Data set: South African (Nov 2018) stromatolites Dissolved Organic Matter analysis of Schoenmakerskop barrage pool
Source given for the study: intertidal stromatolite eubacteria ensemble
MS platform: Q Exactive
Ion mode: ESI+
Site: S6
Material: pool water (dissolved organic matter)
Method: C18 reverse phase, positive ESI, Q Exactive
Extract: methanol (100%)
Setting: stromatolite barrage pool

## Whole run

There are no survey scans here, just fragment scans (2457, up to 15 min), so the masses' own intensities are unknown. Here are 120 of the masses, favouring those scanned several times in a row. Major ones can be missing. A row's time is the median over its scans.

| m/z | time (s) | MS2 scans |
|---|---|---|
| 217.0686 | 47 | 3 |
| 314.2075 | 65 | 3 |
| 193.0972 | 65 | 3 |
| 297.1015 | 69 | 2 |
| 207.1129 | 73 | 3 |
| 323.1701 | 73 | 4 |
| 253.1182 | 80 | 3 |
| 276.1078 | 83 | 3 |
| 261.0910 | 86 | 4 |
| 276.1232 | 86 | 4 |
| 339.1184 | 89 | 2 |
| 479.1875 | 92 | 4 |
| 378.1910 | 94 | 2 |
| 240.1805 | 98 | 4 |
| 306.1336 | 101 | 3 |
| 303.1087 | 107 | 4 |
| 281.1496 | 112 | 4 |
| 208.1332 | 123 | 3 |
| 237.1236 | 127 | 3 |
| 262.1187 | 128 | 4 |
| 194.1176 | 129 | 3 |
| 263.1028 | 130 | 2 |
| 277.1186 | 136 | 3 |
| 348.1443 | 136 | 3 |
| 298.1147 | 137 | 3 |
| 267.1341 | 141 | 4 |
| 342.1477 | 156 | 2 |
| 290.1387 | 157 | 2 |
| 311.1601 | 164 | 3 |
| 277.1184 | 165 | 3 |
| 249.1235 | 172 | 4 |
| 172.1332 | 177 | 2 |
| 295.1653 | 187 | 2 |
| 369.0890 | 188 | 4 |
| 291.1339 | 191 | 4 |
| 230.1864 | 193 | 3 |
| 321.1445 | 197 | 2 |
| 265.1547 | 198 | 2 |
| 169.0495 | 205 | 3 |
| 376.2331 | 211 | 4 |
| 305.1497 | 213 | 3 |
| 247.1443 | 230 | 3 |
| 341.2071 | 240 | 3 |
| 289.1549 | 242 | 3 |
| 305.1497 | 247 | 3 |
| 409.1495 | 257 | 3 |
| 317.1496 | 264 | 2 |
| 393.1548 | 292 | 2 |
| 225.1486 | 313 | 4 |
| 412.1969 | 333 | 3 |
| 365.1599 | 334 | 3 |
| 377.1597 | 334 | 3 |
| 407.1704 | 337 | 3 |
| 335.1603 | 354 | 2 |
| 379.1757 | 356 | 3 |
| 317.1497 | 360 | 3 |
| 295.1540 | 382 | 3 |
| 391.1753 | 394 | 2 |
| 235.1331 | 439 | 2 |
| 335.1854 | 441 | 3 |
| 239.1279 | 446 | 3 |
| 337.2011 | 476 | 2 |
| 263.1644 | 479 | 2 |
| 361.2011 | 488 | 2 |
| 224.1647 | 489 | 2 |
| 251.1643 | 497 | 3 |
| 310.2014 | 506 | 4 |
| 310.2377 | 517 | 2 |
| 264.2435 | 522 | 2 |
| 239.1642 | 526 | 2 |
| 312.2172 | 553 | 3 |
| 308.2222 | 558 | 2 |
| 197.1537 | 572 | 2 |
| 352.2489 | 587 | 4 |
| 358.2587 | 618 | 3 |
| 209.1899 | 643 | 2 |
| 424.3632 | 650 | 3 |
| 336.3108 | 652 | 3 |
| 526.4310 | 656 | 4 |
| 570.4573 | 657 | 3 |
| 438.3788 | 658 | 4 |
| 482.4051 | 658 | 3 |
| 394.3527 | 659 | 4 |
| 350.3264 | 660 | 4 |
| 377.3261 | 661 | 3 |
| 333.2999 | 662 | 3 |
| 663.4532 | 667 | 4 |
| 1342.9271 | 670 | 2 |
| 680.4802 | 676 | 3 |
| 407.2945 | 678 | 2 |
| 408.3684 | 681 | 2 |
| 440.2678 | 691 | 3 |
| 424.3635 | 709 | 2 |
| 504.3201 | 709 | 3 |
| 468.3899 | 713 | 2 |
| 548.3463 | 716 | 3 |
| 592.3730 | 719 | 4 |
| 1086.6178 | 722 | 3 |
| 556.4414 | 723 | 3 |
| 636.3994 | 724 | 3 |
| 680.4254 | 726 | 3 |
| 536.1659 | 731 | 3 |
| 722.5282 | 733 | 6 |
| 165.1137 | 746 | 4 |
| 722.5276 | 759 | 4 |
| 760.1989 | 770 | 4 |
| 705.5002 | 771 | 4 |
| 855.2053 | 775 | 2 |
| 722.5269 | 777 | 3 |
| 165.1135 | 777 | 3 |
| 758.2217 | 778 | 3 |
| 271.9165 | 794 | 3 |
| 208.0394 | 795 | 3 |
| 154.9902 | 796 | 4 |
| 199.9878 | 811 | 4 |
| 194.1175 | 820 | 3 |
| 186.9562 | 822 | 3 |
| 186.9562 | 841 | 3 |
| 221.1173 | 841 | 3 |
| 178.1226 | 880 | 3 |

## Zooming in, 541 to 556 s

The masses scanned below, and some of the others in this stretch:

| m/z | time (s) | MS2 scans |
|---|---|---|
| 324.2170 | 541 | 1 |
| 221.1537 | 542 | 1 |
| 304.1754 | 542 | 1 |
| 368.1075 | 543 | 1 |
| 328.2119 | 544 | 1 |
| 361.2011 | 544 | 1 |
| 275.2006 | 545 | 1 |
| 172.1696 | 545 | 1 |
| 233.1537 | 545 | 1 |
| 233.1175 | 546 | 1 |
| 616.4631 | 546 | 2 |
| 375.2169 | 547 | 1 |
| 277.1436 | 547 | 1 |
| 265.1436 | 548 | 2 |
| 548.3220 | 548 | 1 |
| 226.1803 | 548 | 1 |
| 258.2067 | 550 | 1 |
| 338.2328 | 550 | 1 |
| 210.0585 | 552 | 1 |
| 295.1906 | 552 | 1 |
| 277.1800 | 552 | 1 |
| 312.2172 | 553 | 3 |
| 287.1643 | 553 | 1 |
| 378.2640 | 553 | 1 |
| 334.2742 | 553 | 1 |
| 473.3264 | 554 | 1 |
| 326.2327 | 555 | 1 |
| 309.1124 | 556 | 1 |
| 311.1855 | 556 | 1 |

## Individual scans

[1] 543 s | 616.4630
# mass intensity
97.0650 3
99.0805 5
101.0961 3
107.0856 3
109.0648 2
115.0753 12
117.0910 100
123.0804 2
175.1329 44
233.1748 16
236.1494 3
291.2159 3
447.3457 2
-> [M+NH4]+ of C30H62O11: PPG (10), CC(O)COC(C)COC(C)COC(C)COC(C)COC(C)COC(C)COC(C)COC(C)COC(C)CO, or an isomer much like it. Estimated probability 0.93.
Ranked candidates for C30H62O11 [M+NH4]+: PPG (10), CC(O)COC(C)COC(C)COC(C)COC(C)COC(C)COC(C)COC(C)COC(C)COC(C)CO: 47% | CC(O)COC(C)COC(C)COC(C)COC(C)COCC(C)OCC(C)OCC(C)OCC(C)OCC(C)O: 10% | none of these: 43%
Annotated peaks: 99.0805: C6H11O+ | 115.0753: C6H11O2+ | 117.0910: C6H13O2+ | 175.1329: C9H19O3+ | 233.1748: C12H25O4+

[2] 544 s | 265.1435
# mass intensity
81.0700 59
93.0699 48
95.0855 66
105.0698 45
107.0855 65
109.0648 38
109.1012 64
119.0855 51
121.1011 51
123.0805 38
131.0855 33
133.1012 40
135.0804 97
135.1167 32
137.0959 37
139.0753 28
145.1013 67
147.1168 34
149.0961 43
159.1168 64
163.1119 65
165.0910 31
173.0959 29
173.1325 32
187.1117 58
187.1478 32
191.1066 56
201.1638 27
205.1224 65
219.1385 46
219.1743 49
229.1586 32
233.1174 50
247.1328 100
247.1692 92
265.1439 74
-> Composition C15H21O4+; not identified further. Estimated probability 1.00.
Annotated peaks: 81.0700: C6H9+ | 93.0699: C7H9+ | 95.0855: C7H11+ | 105.0698: C8H9+ | 107.0855: C8H11+ | 109.0648: C7H9O+ | 109.1012: C8H13+ | 119.0855: C9H11+ | 131.0855: C10H11+ | 133.1012: C10H13+ | 135.1167: C10H15+ | 137.0959: C9H13O+ | 139.0753: C8H11O2+ | 145.1013: C11H13+ | 147.1168: C11H15+ | 149.0961: C10H13O+ | 159.1168: C12H15+ | 163.1119: C11H15O+ | 165.0910: C10H13O2+ | 173.0959: C12H13O+ (C3H8O3 lost) | 173.1325: C13H17+ (C2H4O4 lost) | 187.1117: C13H15O+ (C2H6O3 lost) | 187.1478: C14H19+ (CH2O4 lost) | 191.1066: C12H15O2+ (C3H6O2 lost) | 205.1224: C13H17O2+ (C2H4O2 lost) | 219.1385: C14H19O2+ (CH2O2 lost) | 233.1174: C14H17O3+ (CH4O lost) | 247.1328: C15H19O3+ (H2O lost) | 265.1439: C15H21O4+ precursor

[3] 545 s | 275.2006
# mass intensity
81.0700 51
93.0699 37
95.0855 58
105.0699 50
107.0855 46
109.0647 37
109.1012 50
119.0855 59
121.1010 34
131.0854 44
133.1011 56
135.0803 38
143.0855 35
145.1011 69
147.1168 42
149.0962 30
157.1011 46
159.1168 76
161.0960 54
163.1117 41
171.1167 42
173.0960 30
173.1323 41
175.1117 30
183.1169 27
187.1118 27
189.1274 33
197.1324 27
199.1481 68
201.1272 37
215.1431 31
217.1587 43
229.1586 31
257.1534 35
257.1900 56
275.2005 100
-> Composition C18H27O2+; not identified further. Estimated probability 1.00.
Annotated peaks: 81.0700: C6H9+ | 93.0699: C7H9+ | 95.0855: C7H11+ | 105.0699: C8H9+ | 107.0855: C8H11+ | 109.0647: C7H9O+ | 109.1012: C8H13+ | 119.0855: C9H11+ | 131.0854: C10H11+ | 133.1011: C10H13+ | 143.0855: C11H11+ | 145.1011: C11H13+ | 147.1168: C11H15+ | 149.0962: C10H13O+ | 157.1011: C12H13+ | 159.1168: C12H15+ | 161.0960: C11H13O+ | 163.1117: C11H15O+ | 171.1167: C13H15+ | 173.0960: C12H13O+ | 173.1323: C13H17+ | 175.1117: C12H15O+ | 187.1118: C13H15O+ (C5H12O lost) | 189.1274: C13H17O+ (C5H10O lost) | 197.1324: C15H17+ | 199.1481: C15H19+ (C3H8O2 lost) | 201.1272: C14H17O+ (C4H10O lost) | 215.1431: C15H19O+ (C3H8O lost) | 217.1587: C15H21O+ (C3H6O lost) | 229.1586: C16H21O+ (C2H6O lost) | 257.1900: C18H25O+ (H2O lost) | 275.2005: C18H27O2+ precursor

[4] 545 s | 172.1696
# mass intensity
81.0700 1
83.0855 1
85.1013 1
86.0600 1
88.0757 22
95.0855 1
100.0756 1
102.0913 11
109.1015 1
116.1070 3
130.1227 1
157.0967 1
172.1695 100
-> C10H22NO+; most likely C10H21NO as [M+H]+. No structure assigned. Estimated probability 1.00.
Ranked candidates for C10H21NO [M+H]+: Decanamide, CCCCCCCCCC(N)=O: 20% | none of these: 80%
Annotated peaks: 85.1013: C6H13+ (C4H9NO lost) | 88.0757: C4H10NO+ (C6H12 lost) | 95.0855: C7H11+ | 100.0756: C5H10NO+ (C5H12 lost) | 102.0913: C5H12NO+ (C5H10 lost) | 109.1015: C8H13+ | 116.1070: C6H14NO+ (C4H8 lost) | 172.1695: C10H22NO+ precursor

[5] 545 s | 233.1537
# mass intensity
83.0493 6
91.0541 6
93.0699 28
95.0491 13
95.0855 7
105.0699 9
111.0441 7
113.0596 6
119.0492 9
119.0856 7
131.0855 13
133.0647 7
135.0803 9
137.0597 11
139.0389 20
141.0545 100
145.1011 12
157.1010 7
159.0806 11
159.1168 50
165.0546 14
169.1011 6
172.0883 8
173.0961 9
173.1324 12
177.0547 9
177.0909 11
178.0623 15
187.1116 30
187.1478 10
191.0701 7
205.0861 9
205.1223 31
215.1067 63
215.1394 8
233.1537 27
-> Composition C15H21O2+; not identified further. Estimated probability 1.00.
Annotated peaks: 83.0493: C5H7O+ | 91.0541: C7H7+ | 93.0699: C7H9+ | 95.0491: C6H7O+ | 95.0855: C7H11+ | 105.0699: C8H9+ | 111.0441: C6H7O2+ | 113.0596: C6H9O2+ | 119.0492: C8H7O+ | 119.0856: C9H11+ | 131.0855: C10H11+ | 133.0647: C9H9O+ | 137.0597: C8H9O2+ (C7H12 lost) | 145.1011: C11H13+ (C4H8O2 lost) | 157.1010: C12H13+ (C3H8O2 lost) | 159.0806: C11H11O+ (C4H10O lost) | 159.1168: C12H15+ (C3H6O2 lost) | 169.1011: C13H13+ | 173.0961: C12H13O+ (C3H8O lost) | 173.1324: C13H17+ (C2H4O2 lost) | 177.0909: C11H13O2+ (C4H8 lost) | 187.1116: C13H15O+ (C2H6O lost) | 187.1478: C14H19+ (CH2O2 lost) | 205.1223: C13H17O2+ (C2H4 lost) | 233.1537: C15H21O2+ precursor

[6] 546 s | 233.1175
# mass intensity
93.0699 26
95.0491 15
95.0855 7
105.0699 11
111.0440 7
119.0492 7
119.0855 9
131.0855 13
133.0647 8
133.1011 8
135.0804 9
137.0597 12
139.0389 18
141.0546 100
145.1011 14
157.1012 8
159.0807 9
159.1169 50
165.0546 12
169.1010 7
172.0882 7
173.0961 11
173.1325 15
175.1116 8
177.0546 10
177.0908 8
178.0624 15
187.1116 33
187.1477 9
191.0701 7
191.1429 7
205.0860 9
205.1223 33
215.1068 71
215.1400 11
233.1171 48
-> Composition C14H17O3+; not identified further. Estimated probability 1.00.
Annotated peaks: 93.0699: C7H9+ | 95.0491: C6H7O+ | 95.0855: C7H11+ | 105.0699: C8H9+ | 111.0440: C6H7O2+ | 119.0492: C8H7O+ | 119.0855: C9H11+ | 131.0855: C10H11+ | 133.0647: C9H9O+ | 133.1011: C10H13+ | 137.0597: C8H9O2+ (C6H8O lost) | 139.0389: C7H7O3+ (C7H10 lost) | 141.0546: C7H9O3+ (C7H8 lost) | 145.1011: C11H13+ (C3H4O3 lost) | 157.1012: C12H13+ (C2H4O3 lost) | 159.0807: C11H11O+ (C3H6O2 lost) | 159.1169: C12H15+ (C2H2O3 lost) | 165.0546: C9H9O3+ (C5H8 lost) | 169.1010: C13H13+ (CH2O2 + H2O lost) | 173.0961: C12H13O+ (C2H4O2 lost) | 175.1116: C12H15O+ (C2H2O2 lost) | 177.0546: C10H9O3+ (C4H8 lost) | 177.0908: C11H13O2+ (C3H4O lost) | 178.0624: C10H10O3+• | 187.1116: C13H15O+ (CH2O2 lost) | 191.0701: C11H11O3+ (C3H6 lost) | 205.0860: C12H13O3+ (C2H4 lost) | 205.1223: C13H17O2+ (CO lost) | 215.1068: C14H15O2+ (H2O lost) | 233.1171: C14H17O3+ precursor

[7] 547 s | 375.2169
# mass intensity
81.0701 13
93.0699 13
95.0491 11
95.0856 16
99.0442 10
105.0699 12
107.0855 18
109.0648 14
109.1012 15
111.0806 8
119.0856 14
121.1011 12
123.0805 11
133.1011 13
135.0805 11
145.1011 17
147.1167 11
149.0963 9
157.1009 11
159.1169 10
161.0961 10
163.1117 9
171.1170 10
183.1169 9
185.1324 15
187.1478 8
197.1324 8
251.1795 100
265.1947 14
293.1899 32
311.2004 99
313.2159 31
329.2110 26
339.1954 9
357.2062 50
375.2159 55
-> Composition C22H31O5+; not identified further. Estimated probability 1.00.
Annotated peaks: 81.0701: C6H9+ | 93.0699: C7H9+ | 95.0491: C6H7O+ | 95.0856: C7H11+ | 99.0442: C5H7O2+ | 105.0699: C8H9+ | 107.0855: C8H11+ | 109.0648: C7H9O+ | 109.1012: C8H13+ | 111.0806: C7H11O+ | 119.0856: C9H11+ | 133.1011: C10H13+ | 145.1011: C11H13+ | 147.1167: C11H15+ | 149.0963: C10H13O+ | 157.1009: C12H13+ | 159.1169: C12H15+ | 161.0961: C11H13O+ | 163.1117: C11H15O+ | 171.1170: C13H15+ | 183.1169: C14H15+ | 185.1324: C14H17+ | 187.1478: C14H19+ | 197.1324: C15H17+ | 251.1795: C19H23+ | 265.1947: C20H25+ | 293.1899: C21H25O+ | 311.2004: C21H27O2+ (CH2O2 + H2O lost) | 313.2159: C21H29O2+ (CH2O3 lost) | 329.2110: C21H29O3+ (CH2O2 lost) | 339.1954: C22H27O3+ (2 H2O lost) | 357.2062: C22H29O4+ (H2O lost) | 375.2159: C22H31O5+ precursor

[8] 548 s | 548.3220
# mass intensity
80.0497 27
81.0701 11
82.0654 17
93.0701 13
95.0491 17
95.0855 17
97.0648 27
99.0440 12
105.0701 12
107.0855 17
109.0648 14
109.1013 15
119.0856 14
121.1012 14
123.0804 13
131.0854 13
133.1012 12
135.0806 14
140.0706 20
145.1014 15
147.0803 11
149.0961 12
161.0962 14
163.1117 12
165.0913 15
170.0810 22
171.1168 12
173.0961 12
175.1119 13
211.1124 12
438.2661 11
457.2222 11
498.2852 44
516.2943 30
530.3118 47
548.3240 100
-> Composition C30H46NO8+; not identified further. Estimated probability 0.95.
Annotated peaks: 80.0497: C5H6N+ | 81.0701: C6H9+ | 82.0654: C5H8N+ | 93.0701: C7H9+ | 95.0491: C6H7O+ | 95.0855: C7H11+ | 97.0648: C6H9O+ | 99.0440: C5H7O2+ | 105.0701: C8H9+ | 107.0855: C8H11+ | 109.0648: C7H9O+ | 109.1013: C8H13+ | 119.0856: C9H11+ | 131.0854: C10H11+ | 133.1012: C10H13+ | 140.0706: C7H10NO2+ | 145.1014: C11H13+ | 147.0803: C10H11O+ | 149.0961: C10H13O+ | 161.0962: C11H13O+ | 163.1117: C11H15O+ | 165.0913: C10H13O2+ | 170.0810: C8H12NO3+ | 171.1168: C13H15+ | 173.0961: C12H13O+ | 175.1119: C12H15O+ | 211.1124: C15H15O+ | 498.2852: C29H40NO6+ | 516.2943: C29H42NO7+ (CH4O lost) | 530.3118: C30H44NO7+ (H2O lost) | 548.3240: C30H46NO8+ precursor

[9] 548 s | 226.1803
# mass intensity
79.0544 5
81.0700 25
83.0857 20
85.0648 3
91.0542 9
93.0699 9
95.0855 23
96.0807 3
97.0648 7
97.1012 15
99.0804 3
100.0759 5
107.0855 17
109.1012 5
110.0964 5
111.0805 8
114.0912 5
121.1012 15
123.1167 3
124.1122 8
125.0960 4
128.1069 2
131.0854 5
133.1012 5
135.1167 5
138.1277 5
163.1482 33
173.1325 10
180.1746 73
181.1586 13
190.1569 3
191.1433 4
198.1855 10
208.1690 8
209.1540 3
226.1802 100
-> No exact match. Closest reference: Brassylic acid, O=C(O)CCCCCCCCCCCC(=O)O ([M+H-H2O]+ 227.1642), shifted by -0.9840 (+HN -O). 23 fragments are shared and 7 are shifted. That gives C13H24NO2+. Reads as O replaced by NH (such as acid to amide). The scaffold is a hypothesis.
Annotated peaks: 79.0544: C6H7+ | 81.0700: C6H9+ | 83.0857: C6H11+ | 85.0648: C5H9O+ | 91.0542: C7H7+ | 93.0699: C7H9+ | 95.0855: C7H11+ | 96.0807: C6H10N+ | 97.0648: C6H9O+ | 97.1012: C7H13+ | 99.0804: C6H11O+ | 100.0759: C5H10NO+ | 107.0855: C8H11+ | 109.1012: C8H13+ | 110.0964: C7H12N+ | 111.0805: C7H11O+ | 114.0912: C6H12NO+ | 123.1167: C9H15+ | 124.1122: C8H14N+ | 125.0960: C8H13O+ | 128.1069: C7H14NO+ (C6H10O lost) | 131.0854: C10H11+ | 135.1167: C10H15+ (C3H9NO2 lost) | 138.1277: C9H16N+ (C4H8O2 lost) | 163.1482: C12H19+ (CH5NO2 lost) | 173.1325: C13H17+ (2 H2O + NH3 lost) | 180.1746: C12H22N+ (CH2O2 lost) | 181.1586: C12H21O+ (CH3NO lost) | 191.1433: C13H19O+ (H2O + NH3 lost) | 208.1690: C13H22NO+ (H2O lost) | 209.1540: C13H21O2+ (NH3 lost) | 226.1802: C13H24NO2+ precursor

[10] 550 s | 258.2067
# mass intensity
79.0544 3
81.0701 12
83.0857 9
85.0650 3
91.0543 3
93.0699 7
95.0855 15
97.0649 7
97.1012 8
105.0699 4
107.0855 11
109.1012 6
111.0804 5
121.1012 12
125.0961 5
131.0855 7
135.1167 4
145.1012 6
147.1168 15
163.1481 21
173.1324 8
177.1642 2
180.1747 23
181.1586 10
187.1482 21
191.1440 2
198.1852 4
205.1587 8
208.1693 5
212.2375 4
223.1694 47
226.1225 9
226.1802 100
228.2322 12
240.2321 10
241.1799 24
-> Composition C14H28NO3+; not identified further. Estimated probability 1.00.
Annotated peaks: 81.0701: C6H9+ | 83.0857: C6H11+ | 93.0699: C7H9+ | 95.0855: C7H11+ | 97.0649: C6H9O+ | 97.1012: C7H13+ | 107.0855: C8H11+ | 109.1012: C8H13+ | 111.0804: C7H11O+ | 125.0961: C8H13O+ | 131.0855: C10H11+ | 135.1167: C10H15+ | 145.1012: C11H13+ | 147.1168: C11H15+ | 163.1481: C12H19+ | 173.1324: C13H17+ | 180.1747: C12H22N+ (C2H6O3 lost) | 181.1586: C12H21O+ (C2H7NO2 lost) | 187.1482: C14H19+ | 198.1852: C12H24NO+ (C2H4O2 lost) | 205.1587: C14H21O+ (2 H2O + NH3 lost) | 208.1693: C13H22NO+ | 223.1694: C14H23O2+ (H2O + NH3 lost) | 226.1802: C13H24NO2+ (CH4O lost) | 241.1799: C14H25O3+ (NH3 lost)

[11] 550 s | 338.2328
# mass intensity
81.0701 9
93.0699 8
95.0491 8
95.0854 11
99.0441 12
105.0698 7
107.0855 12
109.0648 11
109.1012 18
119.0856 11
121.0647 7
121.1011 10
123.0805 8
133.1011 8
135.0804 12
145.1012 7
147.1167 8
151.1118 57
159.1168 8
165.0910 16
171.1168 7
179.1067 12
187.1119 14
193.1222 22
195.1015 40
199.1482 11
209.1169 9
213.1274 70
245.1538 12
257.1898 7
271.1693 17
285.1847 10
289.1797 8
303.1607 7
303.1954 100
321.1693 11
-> C19H32NO4+; most likely C19H28O4 as [M+NH4]+. No structure assigned. Estimated probability 0.98.
Annotated peaks: 81.0701: C6H9+ | 93.0699: C7H9+ | 95.0491: C6H7O+ | 95.0854: C7H11+ | 99.0441: C5H7O2+ | 105.0698: C8H9+ | 107.0855: C8H11+ | 109.0648: C7H9O+ | 109.1012: C8H13+ | 119.0856: C9H11+ | 121.0647: C8H9O+ | 133.1011: C10H13+ | 145.1012: C11H13+ | 147.1167: C11H15+ | 151.1118: C10H15O+ | 159.1168: C12H15+ | 165.0910: C10H13O2+ | 171.1168: C13H15+ | 179.1067: C11H15O2+ | 193.1222: C12H17O2+ | 195.1015: C11H15O3+ | 209.1169: C12H17O3+ | 245.1538: C16H21O2+ | 257.1898: C18H25O+ | 271.1693: C18H23O2+ | 285.1847: C19H25O2+ (2 H2O + NH3 lost) | 289.1797: C18H25O3+ | 303.1954: C19H27O3+ (H2O + NH3 lost)

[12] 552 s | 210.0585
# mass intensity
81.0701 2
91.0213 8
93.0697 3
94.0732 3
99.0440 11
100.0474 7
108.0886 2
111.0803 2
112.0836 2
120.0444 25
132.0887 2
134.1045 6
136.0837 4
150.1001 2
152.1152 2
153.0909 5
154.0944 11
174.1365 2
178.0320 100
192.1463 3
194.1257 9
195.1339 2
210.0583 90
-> Mass differences fit CH4O to 178.0320. Tentative formulas, best first: C10H12NO2S+ 0.86. If right, neutral C10H11NO2S, [M+H]+. Under C10H12NO2S+: assigned product ions: 178.0320 C9H8NOS+, 120.0444 C7H6NO+, 99.0440 C5H7O2+, 91.0213 C3H7OS+. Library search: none.

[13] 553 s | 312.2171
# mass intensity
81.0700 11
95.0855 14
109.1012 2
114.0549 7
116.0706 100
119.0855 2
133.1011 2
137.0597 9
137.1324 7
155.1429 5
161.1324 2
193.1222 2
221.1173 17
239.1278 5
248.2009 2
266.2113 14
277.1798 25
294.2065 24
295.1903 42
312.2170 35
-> Composition C17H30NO4+; not identified further. Estimated probability 1.00.
Annotated peaks: 81.0700: C6H9+ | 95.0855: C7H11+ | 114.0549: C5H8NO2+ | 116.0706: C5H10NO2+ | 137.0597: C8H9O2+ | 137.1324: C10H17+ | 155.1429: C10H19O+ | 239.1278: C13H19O4+ (C4H11N lost) | 266.2113: C16H28NO2+ (CH2O2 lost) | 277.1798: C17H25O3+ (H2O + NH3 lost) | 294.2065: C17H28NO3+ (H2O lost) | 295.1903: C17H27O4+ (NH3 lost) | 312.2170: C17H30NO4+ precursor

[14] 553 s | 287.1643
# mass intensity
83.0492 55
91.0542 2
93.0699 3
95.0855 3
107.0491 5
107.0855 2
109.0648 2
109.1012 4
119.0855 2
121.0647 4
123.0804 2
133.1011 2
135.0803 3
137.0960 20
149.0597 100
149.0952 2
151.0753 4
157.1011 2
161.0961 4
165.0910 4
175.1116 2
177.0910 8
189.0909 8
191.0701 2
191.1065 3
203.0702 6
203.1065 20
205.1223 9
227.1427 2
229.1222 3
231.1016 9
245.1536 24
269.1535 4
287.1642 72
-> Composition C18H23O3+; not identified further. Estimated probability 1.00.
Annotated peaks: 83.0492: C5H7O+ | 107.0491: C7H7O+ | 109.1012: C8H13+ | 137.0960: C9H13O+ | 149.0597: C9H9O2+ | 177.0910: C11H13O2+ | 189.0909: C12H13O2+ (C6H10O lost) | 203.0702: C12H11O3+ (C6H12 lost) | 203.1065: C13H15O2+ (C5H8O lost) | 205.1223: C13H17O2+ (C5H6O lost) | 231.1016: C14H15O3+ (C4H8 lost) | 245.1536: C16H21O2+ (C2H2O lost) | 269.1535: C18H21O2+ (H2O lost) | 287.1642: C18H23O3+ precursor

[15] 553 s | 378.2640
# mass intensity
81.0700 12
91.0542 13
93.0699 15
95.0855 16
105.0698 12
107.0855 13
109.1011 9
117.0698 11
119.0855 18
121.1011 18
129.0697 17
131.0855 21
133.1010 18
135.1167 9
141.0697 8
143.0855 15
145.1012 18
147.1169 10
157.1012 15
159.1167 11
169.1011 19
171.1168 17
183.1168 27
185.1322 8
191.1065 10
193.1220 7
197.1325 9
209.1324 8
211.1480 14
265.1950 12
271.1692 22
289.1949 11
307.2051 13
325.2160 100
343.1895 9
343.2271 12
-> Tentative: Iloprost (C22H32O4, [M+NH4]+), CC#CCC(C)C(O)C=CC1C(O)CC2CC(=CCCCC(=O)O)CC21, or a close isomer.
Annotated peaks: 81.0700: C6H9+ | 91.0542: C7H7+ | 93.0699: C7H9+ | 95.0855: C7H11+ | 105.0698: C8H9+ | 107.0855: C8H11+ | 109.1011: C8H13+ | 117.0698: C9H9+ | 119.0855: C9H11+ | 129.0697: C10H9+ | 131.0855: C10H11+ | 133.1010: C10H13+ | 141.0697: C11H9+ | 143.0855: C11H11+ | 145.1012: C11H13+ | 147.1169: C11H15+ | 157.1012: C12H13+ | 159.1167: C12H15+ | 169.1011: C13H13+ | 171.1168: C13H15+ | 183.1168: C14H15+ | 185.1322: C14H17+ | 197.1325: C15H17+ | 289.1949: C22H25+ | 307.2051: C22H27O+ | 325.2160: C22H29O2+ (2 H2O + NH3 lost) | 343.2271: C22H31O3+ (H2O + NH3 lost)

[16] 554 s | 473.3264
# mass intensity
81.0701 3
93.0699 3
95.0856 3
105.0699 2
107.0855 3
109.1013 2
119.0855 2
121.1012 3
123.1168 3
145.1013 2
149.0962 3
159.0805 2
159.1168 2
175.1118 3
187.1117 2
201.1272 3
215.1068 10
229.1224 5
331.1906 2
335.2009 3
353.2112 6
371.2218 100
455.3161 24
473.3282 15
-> Ion formula probably C29H45O5+. Estimated probability 0.82.
Annotated peaks: 215.1068: C14H15O2+ | 229.1224: C15H17O2+ | 371.2218: C23H31O4+ | 455.3161: C29H43O4+ (H2O lost) | 473.3282: C29H45O5+ precursor

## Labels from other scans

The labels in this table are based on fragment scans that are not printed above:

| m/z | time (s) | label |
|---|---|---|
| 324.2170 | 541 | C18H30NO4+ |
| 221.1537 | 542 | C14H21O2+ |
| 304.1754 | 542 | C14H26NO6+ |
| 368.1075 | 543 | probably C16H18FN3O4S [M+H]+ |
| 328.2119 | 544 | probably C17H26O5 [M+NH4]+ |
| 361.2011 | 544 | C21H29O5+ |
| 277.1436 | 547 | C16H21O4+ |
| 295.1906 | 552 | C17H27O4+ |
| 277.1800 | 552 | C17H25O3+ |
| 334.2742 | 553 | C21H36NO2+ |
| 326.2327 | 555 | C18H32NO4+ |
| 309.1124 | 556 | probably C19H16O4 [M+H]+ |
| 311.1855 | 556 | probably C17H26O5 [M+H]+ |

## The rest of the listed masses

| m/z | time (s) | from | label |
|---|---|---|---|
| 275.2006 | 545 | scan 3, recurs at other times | C18H27O2+ (perhaps background, or a peak's tail) |
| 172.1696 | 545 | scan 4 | probably C10H21NO [M+H]+ |
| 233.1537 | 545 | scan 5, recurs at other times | C15H21O2+ (perhaps background, or a peak's tail) |
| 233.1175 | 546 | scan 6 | C14H17O3+ |
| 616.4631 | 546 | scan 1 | PPG (10) or an isomer, C30H62O11 [M+NH4]+, usually a lab contaminant |
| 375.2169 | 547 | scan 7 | C22H31O5+ |
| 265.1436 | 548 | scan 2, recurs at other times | C15H21O4+ (perhaps background, or a peak's tail) |
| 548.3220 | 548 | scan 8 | C30H46NO8+ |
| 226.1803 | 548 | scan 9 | C13H24NO2+ |
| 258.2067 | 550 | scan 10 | C14H28NO3+ |
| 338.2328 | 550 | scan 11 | probably C19H28O4 [M+NH4]+ |
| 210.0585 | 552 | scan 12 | no label |
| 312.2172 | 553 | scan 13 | C17H30NO4+ |
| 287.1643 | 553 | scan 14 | C18H23O3+ |
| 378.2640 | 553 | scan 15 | tentatively Iloprost or an isomer, C22H32O4 [M+NH4]+ |
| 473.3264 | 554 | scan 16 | tentatively C29H45O5+ |